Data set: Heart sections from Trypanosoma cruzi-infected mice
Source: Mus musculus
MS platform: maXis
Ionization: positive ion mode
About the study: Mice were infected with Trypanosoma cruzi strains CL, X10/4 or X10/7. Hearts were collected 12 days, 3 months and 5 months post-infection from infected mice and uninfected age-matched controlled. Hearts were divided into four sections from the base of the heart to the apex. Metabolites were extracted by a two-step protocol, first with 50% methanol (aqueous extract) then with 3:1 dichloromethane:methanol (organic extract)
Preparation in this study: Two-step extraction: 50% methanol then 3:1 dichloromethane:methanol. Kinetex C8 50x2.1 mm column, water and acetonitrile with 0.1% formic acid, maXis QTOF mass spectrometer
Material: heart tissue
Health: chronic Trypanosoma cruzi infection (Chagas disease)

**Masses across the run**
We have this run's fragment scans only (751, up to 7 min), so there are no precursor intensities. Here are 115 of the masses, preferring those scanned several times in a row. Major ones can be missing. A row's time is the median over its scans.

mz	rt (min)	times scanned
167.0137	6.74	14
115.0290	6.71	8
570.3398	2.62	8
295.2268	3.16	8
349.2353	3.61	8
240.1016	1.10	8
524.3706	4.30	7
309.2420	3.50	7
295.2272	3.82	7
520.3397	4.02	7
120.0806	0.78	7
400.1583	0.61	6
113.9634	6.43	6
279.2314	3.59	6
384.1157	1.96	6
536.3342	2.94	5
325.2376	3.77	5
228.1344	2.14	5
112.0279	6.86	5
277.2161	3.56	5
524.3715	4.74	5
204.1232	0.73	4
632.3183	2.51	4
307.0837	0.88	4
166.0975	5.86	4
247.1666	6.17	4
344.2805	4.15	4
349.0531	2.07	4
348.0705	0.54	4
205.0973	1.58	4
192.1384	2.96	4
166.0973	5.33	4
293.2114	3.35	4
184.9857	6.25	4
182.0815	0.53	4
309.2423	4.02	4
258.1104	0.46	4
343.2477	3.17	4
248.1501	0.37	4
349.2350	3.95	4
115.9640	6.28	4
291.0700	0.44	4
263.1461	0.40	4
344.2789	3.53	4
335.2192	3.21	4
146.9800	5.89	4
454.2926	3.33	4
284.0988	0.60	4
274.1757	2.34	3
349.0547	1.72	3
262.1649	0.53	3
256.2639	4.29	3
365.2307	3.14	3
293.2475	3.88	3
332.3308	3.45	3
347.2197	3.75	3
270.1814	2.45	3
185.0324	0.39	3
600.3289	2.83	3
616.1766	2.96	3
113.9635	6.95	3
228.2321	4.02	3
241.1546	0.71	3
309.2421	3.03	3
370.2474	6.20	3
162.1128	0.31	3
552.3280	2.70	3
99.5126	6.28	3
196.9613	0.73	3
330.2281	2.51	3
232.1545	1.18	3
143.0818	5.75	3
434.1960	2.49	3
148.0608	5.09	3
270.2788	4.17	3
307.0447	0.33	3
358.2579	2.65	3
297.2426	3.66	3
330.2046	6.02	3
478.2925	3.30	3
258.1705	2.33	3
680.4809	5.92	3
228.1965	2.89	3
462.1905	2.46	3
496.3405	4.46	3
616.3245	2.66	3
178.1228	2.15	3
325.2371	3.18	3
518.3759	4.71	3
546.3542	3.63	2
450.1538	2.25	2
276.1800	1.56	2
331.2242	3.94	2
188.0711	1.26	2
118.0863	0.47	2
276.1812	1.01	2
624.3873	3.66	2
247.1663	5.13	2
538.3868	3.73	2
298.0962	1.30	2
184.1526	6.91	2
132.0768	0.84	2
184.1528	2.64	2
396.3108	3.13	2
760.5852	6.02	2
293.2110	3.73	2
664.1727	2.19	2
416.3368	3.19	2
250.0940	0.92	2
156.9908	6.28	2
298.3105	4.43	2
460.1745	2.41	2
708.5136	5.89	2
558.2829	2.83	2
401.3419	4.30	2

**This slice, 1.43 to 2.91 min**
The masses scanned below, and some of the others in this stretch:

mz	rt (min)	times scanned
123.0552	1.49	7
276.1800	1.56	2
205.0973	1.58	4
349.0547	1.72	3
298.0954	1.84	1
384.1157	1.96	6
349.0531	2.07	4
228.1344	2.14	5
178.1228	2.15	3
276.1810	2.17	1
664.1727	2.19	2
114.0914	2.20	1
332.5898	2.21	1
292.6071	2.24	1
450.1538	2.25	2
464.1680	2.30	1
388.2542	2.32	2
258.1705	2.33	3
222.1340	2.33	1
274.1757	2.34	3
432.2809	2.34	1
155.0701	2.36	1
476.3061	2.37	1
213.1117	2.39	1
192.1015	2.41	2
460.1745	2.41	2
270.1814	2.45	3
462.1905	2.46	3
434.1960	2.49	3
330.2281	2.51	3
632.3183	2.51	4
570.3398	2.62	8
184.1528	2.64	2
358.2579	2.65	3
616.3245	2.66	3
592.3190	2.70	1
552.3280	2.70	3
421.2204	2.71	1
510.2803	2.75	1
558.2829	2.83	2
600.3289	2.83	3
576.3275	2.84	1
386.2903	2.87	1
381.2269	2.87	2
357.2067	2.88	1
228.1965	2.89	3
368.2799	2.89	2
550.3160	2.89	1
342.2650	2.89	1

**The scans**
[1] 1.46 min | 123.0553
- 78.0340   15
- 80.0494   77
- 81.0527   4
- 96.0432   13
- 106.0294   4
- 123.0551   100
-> Nicotinamide, NC(=O)c1cccnc1; C6H6N2O, [M+H]+. No standard was run. Class: Pyridines and derivatives.
Peak assignments: m/z 78.0340 C5H4N+ (CH3NO lost); m/z 80.0494 C5H6N+ (HNCO lost); m/z 96.0432 C5H6NO+ (HCN lost); m/z 106.0294 C6H4NO+ (NH3 lost); m/z 123.0551 precursor
Structure candidates for C6H6N2O [M+H]+, most likely first: 0.91 Nicotinamide, NC(=O)c1cccnc1; 0.09 other

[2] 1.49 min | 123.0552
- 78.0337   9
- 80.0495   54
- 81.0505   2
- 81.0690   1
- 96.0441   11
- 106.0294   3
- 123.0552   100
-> Nicotinamide, NC(=O)c1cccnc1; C6H6N2O, [M+H]+. No standard was run. Class: Pyridines and derivatives.
Peak assignments: m/z 78.0337 C5H4N+ (CH3NO lost); m/z 80.0495 C5H6N+ (HNCO lost); m/z 96.0441 C5H6NO+ (HCN lost); m/z 106.0294 C6H4NO+ (NH3 lost); m/z 123.0552 precursor
Structure candidates for C6H6N2O [M+H]+, most likely first: 0.90 Nicotinamide, NC(=O)c1cccnc1; 0.10 other

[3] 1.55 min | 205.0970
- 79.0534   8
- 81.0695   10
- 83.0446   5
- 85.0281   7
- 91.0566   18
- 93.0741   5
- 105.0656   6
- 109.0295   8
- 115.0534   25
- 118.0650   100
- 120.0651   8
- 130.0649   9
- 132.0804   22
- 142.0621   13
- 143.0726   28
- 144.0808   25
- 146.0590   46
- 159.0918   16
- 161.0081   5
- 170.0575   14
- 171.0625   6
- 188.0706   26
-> C11H12N2O2, [M+H]+: Tryptophan or an isomer (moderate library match). NC(Cc1c[nH]c2ccccc12)C(=O)O. (Indoles and derivatives).
Peak assignments: m/z 115.0534 C9H7+ (C2H6N2O2 lost); m/z 118.0650 C8H8N+ (C3H5NO2 lost); m/z 130.0649 C9H8N+ (C2H5NO2 lost); m/z 132.0804 C9H10N+ (C2H3NO2 lost); m/z 144.0808 C10H10N+ (CH3NO2 lost); m/z 146.0590 C9H8NO+ (C2H5NO lost); m/z 159.0918 C10H11N2+ (CH2O2 lost); m/z 188.0706 C11H10NO2+ (NH3 lost)

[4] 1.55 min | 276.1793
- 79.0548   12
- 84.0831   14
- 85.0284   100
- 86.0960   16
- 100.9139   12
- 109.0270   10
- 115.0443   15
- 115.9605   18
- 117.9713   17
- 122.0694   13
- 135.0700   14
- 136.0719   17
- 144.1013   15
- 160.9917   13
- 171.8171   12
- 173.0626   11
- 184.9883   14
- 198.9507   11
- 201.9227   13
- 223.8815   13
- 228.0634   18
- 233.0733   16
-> acylcarnitine; CAR 6:0;O; C13H25NO5; [M+H]+. The places of the oxygens and of any double bond are not determined.
Peak assignments: m/z 79.0548 C6H7+; m/z 85.0284 C4H5O2+ (C9H21NO3 lost); m/z 86.0960 C5H12N+ (C8H14O5 lost); m/z 109.0270 C6H5O2+; m/z 144.1013 C7H14NO2+ (C6H12O3 lost)

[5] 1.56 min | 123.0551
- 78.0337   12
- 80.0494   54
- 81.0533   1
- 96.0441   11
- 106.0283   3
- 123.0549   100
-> Nicotinamide, NC(=O)c1cccnc1; C6H6N2O, [M+H]+. No standard was run. Class: Pyridines and derivatives.
Peak assignments: m/z 78.0337 C5H4N+ (CH3NO lost); m/z 80.0494 C5H6N+ (HNCO lost); m/z 96.0441 C5H6NO+ (HCN lost); m/z 106.0283 C6H4NO+ (NH3 lost); m/z 123.0549 precursor
Structure candidates for C6H6N2O [M+H]+, most likely first: 0.91 Nicotinamide, NC(=O)c1cccnc1; 0.09 other

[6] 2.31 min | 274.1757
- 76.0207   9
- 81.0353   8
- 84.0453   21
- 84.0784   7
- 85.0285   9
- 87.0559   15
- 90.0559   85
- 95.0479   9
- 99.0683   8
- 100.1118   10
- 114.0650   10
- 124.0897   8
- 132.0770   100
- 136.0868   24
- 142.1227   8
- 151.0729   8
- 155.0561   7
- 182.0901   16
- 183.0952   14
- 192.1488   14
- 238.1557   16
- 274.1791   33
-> Ion formula probably C12H24N3O4+. Class: Carboxylic acids and derivatives. This scan alone may not settle the call.
Peak assignments: m/z 84.0453 C4H6NO+ (C8H18N2O3 lost); m/z 85.0285 C4H5O2+ (C8H19N3O2 lost); m/z 87.0559 C3H7N2O+ (C9H17NO3 lost); m/z 90.0559 C3H8NO2+ (C9H16N2O2 lost); m/z 100.1118 C6H14N+ (C6H10N2O4 lost); m/z 114.0650 C4H8N3O+ (C8H16O3 lost); m/z 132.0770 C4H10N3O2+ (C8H14O2 lost); m/z 136.0868 C7H10N3+; m/z 142.1227 C8H16NO+ (C4H8N2O3 lost); m/z 151.0729 C4H11N2O4+ (C8H13N lost); m/z 192.1488 C11H18N3+; m/z 238.1557 C12H20N3O2+ (2 H2O lost); m/z 274.1791 precursor

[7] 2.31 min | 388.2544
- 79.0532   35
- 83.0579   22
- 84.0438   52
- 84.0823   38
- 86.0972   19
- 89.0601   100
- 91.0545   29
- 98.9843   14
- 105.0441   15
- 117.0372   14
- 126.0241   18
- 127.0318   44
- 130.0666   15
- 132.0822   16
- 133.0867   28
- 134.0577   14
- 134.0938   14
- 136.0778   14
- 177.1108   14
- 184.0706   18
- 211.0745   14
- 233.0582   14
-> Ion formula probably C16H38NO9+.
Peak assignments: m/z 79.0532 C6H7+; m/z 89.0601 C4H9O2+; m/z 91.0545 C7H7+; m/z 133.0867 C6H13O3+; m/z 177.1108 C8H17O4+

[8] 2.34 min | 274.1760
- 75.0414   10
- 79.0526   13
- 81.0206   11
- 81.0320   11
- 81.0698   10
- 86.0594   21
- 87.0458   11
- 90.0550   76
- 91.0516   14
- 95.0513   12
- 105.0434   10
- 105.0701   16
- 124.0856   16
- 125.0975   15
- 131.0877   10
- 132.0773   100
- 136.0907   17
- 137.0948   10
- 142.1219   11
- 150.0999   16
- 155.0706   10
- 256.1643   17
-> Ion formula probably C12H24N3O4+. Class: Carboxylic acids and derivatives. This scan alone may not settle the call.
Peak assignments: m/z 79.0526 C6H7+ (C6H17N3O4 lost); m/z 81.0698 C6H9+ (C6H15N3O4 lost); m/z 86.0594 C4H8NO+ (C8H16N2O3 lost); m/z 90.0550 C3H8NO2+ (C9H16N2O2 lost); m/z 91.0516 C2H7N2O2+ (C10H17NO2 lost); m/z 105.0434 C6H5N2+; m/z 105.0701 C8H9+; m/z 124.0856 C6H10N3+ (C6H14O4 lost); m/z 125.0975 C8H13O+ (C4H11N3O3 lost); m/z 132.0773 C4H10N3O2+ (C8H14O2 lost); m/z 142.1219 C8H16NO+ (C4H8N2O3 lost); m/z 155.0706 C8H11O3+ (C4H13N3O lost); m/z 256.1643 C12H22N3O3+ (H2O lost)

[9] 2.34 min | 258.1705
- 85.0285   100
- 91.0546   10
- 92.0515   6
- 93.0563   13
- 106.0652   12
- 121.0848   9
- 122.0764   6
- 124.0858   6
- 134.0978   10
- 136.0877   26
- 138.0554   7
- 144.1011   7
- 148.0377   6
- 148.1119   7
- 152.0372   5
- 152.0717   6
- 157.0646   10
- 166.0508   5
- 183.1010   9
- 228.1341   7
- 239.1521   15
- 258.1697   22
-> Ion C13H24NO4+, likely [M+H]+ of C13H23NO4; structure open. This scan alone may not settle the call.
Peak assignments: m/z 85.0285 C4H5O2+ (C9H19NO2 lost); m/z 91.0546 C7H7+; m/z 93.0563 C3H9O3+ (C10H15NO lost); m/z 106.0652 C7H8N+; m/z 121.0848 C5H13O3+ (C8H11NO lost); m/z 134.0978 C9H12N+; m/z 138.0554 C7H8NO2+; m/z 144.1011 C7H14NO2+ (C6H10O2 lost); m/z 148.1119 C10H14N+; m/z 183.1010 C10H15O3+ (C3H9NO lost); m/z 258.1697 precursor

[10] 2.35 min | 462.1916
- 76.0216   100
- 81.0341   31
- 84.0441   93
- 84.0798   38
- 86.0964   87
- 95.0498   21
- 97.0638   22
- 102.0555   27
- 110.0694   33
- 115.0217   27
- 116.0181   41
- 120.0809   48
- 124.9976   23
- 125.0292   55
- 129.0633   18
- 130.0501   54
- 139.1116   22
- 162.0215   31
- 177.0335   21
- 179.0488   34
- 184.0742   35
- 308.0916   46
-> Small ions: 120.0809 C8H10N+, 102.0555 C4H8NO2+, 86.0964 C5H12N+, 84.0798 C5H10N+. Formula candidates: C19H32N3O8S+ 0.12. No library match.

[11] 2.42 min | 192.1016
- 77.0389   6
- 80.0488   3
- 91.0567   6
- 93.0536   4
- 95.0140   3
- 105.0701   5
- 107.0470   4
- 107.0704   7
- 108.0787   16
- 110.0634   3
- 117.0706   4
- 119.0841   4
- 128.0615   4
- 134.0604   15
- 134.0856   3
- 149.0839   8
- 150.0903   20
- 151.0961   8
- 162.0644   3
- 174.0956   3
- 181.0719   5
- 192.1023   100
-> The ion is C11H14NO2+.

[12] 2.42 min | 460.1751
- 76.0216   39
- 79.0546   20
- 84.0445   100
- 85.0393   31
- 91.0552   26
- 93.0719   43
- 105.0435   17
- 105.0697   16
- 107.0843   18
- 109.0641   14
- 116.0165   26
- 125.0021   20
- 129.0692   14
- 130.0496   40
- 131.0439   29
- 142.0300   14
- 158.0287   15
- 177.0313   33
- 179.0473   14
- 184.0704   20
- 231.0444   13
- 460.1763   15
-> Ion formula probably C18H32NNaO9P+. Another ion of the same compound would help confirm this.
Peak assignments: m/z 79.0546 C6H7+; m/z 84.0445 C4H6NO+; m/z 91.0552 C7H7+; m/z 105.0697 C8H9+; m/z 109.0641 C7H9O+; m/z 129.0692 C10H9+; m/z 130.0496 C5H8NO3+

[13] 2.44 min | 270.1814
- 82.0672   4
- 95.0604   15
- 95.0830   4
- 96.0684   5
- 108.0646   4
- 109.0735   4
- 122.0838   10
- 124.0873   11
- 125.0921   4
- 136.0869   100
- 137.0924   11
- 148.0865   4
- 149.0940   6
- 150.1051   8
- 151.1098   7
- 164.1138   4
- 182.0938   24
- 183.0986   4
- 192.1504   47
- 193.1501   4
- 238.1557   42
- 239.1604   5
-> Ion C13H24N3O3+, likely [M+H]+ of C13H23N3O3; structure open.
Peak assignments: m/z 95.0604 C5H7N2+ (C8H17NO3 lost); m/z 124.0873 C6H10N3+ (C7H14O3 lost); m/z 136.0869 C7H10N3+ (C6H14O3 lost); m/z 192.1504 C11H18N3+ (C2H6O3 lost); m/z 238.1557 C12H20N3O2+ (CH4O lost)

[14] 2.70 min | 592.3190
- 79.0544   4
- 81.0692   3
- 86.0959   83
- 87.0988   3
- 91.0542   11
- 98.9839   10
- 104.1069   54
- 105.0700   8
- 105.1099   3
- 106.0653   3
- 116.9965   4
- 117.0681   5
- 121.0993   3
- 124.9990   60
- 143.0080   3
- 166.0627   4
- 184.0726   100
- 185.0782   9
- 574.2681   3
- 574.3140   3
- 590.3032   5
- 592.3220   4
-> Tentatively 2-(prostaglandin H2)-glycero-3-phosphocholine, CCCCCC(O)C=CC1C2CC(OO2)C1CC=CCCCC(=O)OC(CO)COP(=O)([O-])OCC[N+](C)(C)C or a related isomer (C28H50NO10P, [M+H]+). Class: Fatty Acyls.
Peak assignments: m/z 86.0959 C5H12N+; m/z 91.0542 C7H7+; m/z 98.9839 H4O4P+; m/z 104.1069 C5H14NO+; m/z 105.0700 C8H9+; m/z 124.9990 C2H6O4P+; m/z 184.0726 C5H15NO4P+; m/z 592.3220 precursor
Structure candidates for C28H50NO10P [M+H]+, most likely first: 0.16 2-(prostaglandin H2)-glycero-3-phosphocholine, CCCCCC(O)C=CC1C2CC(OO2)C1CC=CCCCC(=O)OC(CO)COP(=O)([O-])OCC[N+](C)(C)C; 0.12 2-(prostaglandin E2)-glycero-3-phosphocholine, CCCCCC(O)C=CC1C(O)CC(=O)C1CC=CCCCC(=O)OC(CO)COP(=O)([O-])OCC[N+](C)(C)C; 0.72 other

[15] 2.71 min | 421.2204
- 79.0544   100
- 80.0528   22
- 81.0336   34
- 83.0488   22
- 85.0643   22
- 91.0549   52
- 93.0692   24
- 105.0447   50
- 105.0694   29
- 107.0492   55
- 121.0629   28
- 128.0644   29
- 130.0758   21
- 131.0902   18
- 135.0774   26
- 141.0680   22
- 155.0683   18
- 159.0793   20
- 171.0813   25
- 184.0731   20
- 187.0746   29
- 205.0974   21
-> Ion formula probably C23H33O7+. This scan alone may not settle the call.
Peak assignments: m/z 79.0544 C6H7+; m/z 81.0336 C5H5O+; m/z 83.0488 C5H7O+; m/z 85.0643 C5H9O+; m/z 91.0549 C7H7+; m/z 93.0692 C7H9+; m/z 105.0694 C8H9+; m/z 107.0492 C7H7O+; m/z 159.0793 C11H11O+; m/z 171.0813 C12H11O+; m/z 187.0746 C12H11O2+

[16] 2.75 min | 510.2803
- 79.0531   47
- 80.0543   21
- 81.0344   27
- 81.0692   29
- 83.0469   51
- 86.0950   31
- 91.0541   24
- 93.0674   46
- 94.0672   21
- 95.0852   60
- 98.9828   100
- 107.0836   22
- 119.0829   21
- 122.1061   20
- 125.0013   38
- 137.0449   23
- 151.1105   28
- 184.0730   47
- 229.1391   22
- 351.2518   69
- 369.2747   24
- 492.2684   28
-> Precursor loses H2O to 492.2684. Small ions: 86.0950 C5H12N+. Formula candidates: C28H41NNaO6+ 0.16. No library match.

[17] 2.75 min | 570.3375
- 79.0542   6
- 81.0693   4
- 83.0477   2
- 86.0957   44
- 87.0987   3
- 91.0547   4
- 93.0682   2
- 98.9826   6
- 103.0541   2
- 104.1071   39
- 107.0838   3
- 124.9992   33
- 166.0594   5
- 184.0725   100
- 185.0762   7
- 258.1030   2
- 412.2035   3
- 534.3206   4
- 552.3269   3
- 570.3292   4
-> Small ions: 104.1071 C5H14NO+, 86.0957 C5H12N+. No formula scored well. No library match.

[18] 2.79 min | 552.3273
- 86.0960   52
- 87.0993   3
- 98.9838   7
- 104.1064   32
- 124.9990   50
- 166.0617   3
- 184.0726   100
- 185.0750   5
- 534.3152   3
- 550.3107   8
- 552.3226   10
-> A weak lead: PC 18:1;O, C26H50NO9P, [M+H]+.
Peak assignments: m/z 86.0960 C5H12N+; m/z 98.9838 H4O4P+; m/z 104.1064 C5H14NO+; m/z 124.9990 C2H6O4P+; m/z 184.0726 C5H15NO4P+

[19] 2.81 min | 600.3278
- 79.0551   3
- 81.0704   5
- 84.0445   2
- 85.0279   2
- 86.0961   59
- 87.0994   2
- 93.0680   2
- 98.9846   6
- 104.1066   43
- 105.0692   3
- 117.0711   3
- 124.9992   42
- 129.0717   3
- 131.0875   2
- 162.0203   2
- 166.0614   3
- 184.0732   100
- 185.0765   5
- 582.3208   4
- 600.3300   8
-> Ion C30H51NO9P+, likely [M+H]+ of C30H50NO9P; structure open. Class: Glycerophospholipids.
Peak assignments: m/z 81.0704 C6H9+; m/z 86.0961 C5H12N+; m/z 98.9846 H4O4P+; m/z 104.1066 C5H14NO+; m/z 124.9992 C2H6O4P+; m/z 184.0732 C5H15NO4P+; m/z 582.3208 C30H49NO8P+ (H2O lost); m/z 600.3300 precursor

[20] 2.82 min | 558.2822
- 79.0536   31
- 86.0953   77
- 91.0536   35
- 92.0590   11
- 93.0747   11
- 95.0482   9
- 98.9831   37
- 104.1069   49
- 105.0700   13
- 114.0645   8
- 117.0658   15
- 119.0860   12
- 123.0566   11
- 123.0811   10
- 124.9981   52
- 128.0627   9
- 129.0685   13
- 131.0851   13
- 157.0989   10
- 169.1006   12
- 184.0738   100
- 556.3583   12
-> Small ions: 119.0860 C9H11+, 105.0700 C8H9+, 104.1069 C5H14NO+, 86.0953 C5H12N+. No formula scored well. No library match.

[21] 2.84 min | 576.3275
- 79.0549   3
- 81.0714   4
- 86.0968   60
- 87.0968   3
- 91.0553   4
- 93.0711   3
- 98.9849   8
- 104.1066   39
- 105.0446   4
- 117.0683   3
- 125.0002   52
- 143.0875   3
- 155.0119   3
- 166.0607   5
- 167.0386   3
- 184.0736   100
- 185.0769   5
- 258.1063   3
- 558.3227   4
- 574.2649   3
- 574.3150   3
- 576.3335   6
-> Ion C28H51NO9P+, likely [M+H]+ of C28H50NO9P; structure open. Class: Glycerophospholipids.
Peak assignments: m/z 81.0714 C6H9+; m/z 86.0968 C5H12N+; m/z 98.9849 H4O4P+; m/z 104.1066 C5H14NO+; m/z 125.0002 C2H6O4P+; m/z 184.0736 C5H15NO4P+; m/z 558.3227 C28H49NO8P+ (H2O lost); m/z 576.3335 precursor

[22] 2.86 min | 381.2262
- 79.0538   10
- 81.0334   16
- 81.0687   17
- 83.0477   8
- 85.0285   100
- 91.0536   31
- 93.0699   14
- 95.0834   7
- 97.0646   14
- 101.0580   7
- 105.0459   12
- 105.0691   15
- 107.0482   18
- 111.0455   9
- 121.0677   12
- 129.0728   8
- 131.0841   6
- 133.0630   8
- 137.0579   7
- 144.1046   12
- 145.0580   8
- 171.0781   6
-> Ion C21H33O6+, likely [M+H]+ of C21H32O6; structure open. This scan alone may not settle the call.
Peak assignments: m/z 79.0538 C6H7+; m/z 81.0334 C5H5O+; m/z 81.0687 C6H9+; m/z 83.0477 C5H7O+; m/z 85.0285 C4H5O2+; m/z 91.0536 C7H7+; m/z 93.0699 C7H9+; m/z 97.0646 C6H9O+; m/z 105.0691 C8H9+; m/z 107.0482 C7H7O+; m/z 111.0455 C6H7O2+; m/z 131.0841 C10H11+

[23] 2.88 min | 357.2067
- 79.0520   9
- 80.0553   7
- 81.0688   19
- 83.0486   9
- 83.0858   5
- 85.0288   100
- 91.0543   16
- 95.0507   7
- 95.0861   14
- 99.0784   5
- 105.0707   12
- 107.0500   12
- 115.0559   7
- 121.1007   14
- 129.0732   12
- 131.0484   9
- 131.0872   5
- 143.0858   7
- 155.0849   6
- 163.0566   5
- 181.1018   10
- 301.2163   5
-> Ion formula probably C20H30NaO4+. Another ion of the same compound would help confirm this.
Peak assignments: m/z 83.0486 C5H7O+; m/z 83.0858 C6H11+; m/z 85.0288 C4H5O2+; m/z 91.0543 C7H7+; m/z 95.0507 C6H7O+; m/z 95.0861 C7H11+; m/z 105.0707 C8H9+; m/z 107.0500 C7H7O+; m/z 121.1007 C9H13+; m/z 143.0858 C11H11+; m/z 155.0849 C12H11+; m/z 181.1018 C14H13+

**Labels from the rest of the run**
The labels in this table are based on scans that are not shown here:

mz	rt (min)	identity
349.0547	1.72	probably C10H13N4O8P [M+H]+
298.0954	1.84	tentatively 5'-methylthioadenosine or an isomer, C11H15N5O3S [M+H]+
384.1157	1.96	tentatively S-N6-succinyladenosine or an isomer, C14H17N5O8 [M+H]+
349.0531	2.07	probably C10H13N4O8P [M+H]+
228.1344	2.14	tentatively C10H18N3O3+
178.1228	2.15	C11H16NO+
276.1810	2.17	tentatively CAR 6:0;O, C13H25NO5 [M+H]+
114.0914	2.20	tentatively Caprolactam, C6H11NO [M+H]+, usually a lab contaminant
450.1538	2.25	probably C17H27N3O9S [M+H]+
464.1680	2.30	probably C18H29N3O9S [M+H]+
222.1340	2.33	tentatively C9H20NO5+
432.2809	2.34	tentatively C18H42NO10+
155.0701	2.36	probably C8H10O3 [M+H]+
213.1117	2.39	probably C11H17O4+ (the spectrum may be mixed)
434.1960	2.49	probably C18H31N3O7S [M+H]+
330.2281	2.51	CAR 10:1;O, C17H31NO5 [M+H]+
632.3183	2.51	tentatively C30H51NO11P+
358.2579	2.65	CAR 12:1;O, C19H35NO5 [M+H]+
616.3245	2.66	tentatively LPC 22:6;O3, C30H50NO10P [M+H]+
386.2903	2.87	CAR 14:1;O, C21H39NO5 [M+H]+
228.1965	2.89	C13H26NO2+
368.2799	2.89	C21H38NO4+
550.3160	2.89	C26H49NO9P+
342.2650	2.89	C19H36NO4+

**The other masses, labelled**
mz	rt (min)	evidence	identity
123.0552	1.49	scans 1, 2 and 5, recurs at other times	Nicotinamide, C6H6N2O [M+H]+ (perhaps background, or a peak's tail)
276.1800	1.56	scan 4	CAR 6:0;O, C13H25NO5 [M+H]+
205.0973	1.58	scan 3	tentatively Tryptophan or an isomer, C11H12N2O2 [M+H]+
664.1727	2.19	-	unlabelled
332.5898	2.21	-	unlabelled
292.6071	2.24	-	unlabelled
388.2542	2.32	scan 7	tentatively C16H38NO9+
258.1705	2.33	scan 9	probably C13H23NO4 [M+H]+
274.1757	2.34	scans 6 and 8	tentatively C12H24N3O4+
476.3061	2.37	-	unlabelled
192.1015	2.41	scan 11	probably C11H14NO2+
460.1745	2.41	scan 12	tentatively C18H32NNaO9P+
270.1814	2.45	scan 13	probably C13H23N3O3 [M+H]+
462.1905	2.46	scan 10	unlabelled
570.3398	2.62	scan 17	unlabelled
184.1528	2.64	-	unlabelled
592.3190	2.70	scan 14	tentatively 2-(prostaglandin H2)-glycero-3-phosphocholine or an isomer, C28H50NO10P [M+H]+
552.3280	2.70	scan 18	tentatively PC 18:1;O, C26H50NO9P [M+H]+
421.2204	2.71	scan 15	tentatively C23H33O7+
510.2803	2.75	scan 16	unlabelled
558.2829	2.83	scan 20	unlabelled
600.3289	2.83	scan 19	probably C30H50NO9P [M+H]+
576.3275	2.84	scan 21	probably C28H50NO9P [M+H]+
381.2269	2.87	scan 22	probably C21H32O6 [M+H]+
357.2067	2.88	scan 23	tentatively C20H30NaO4+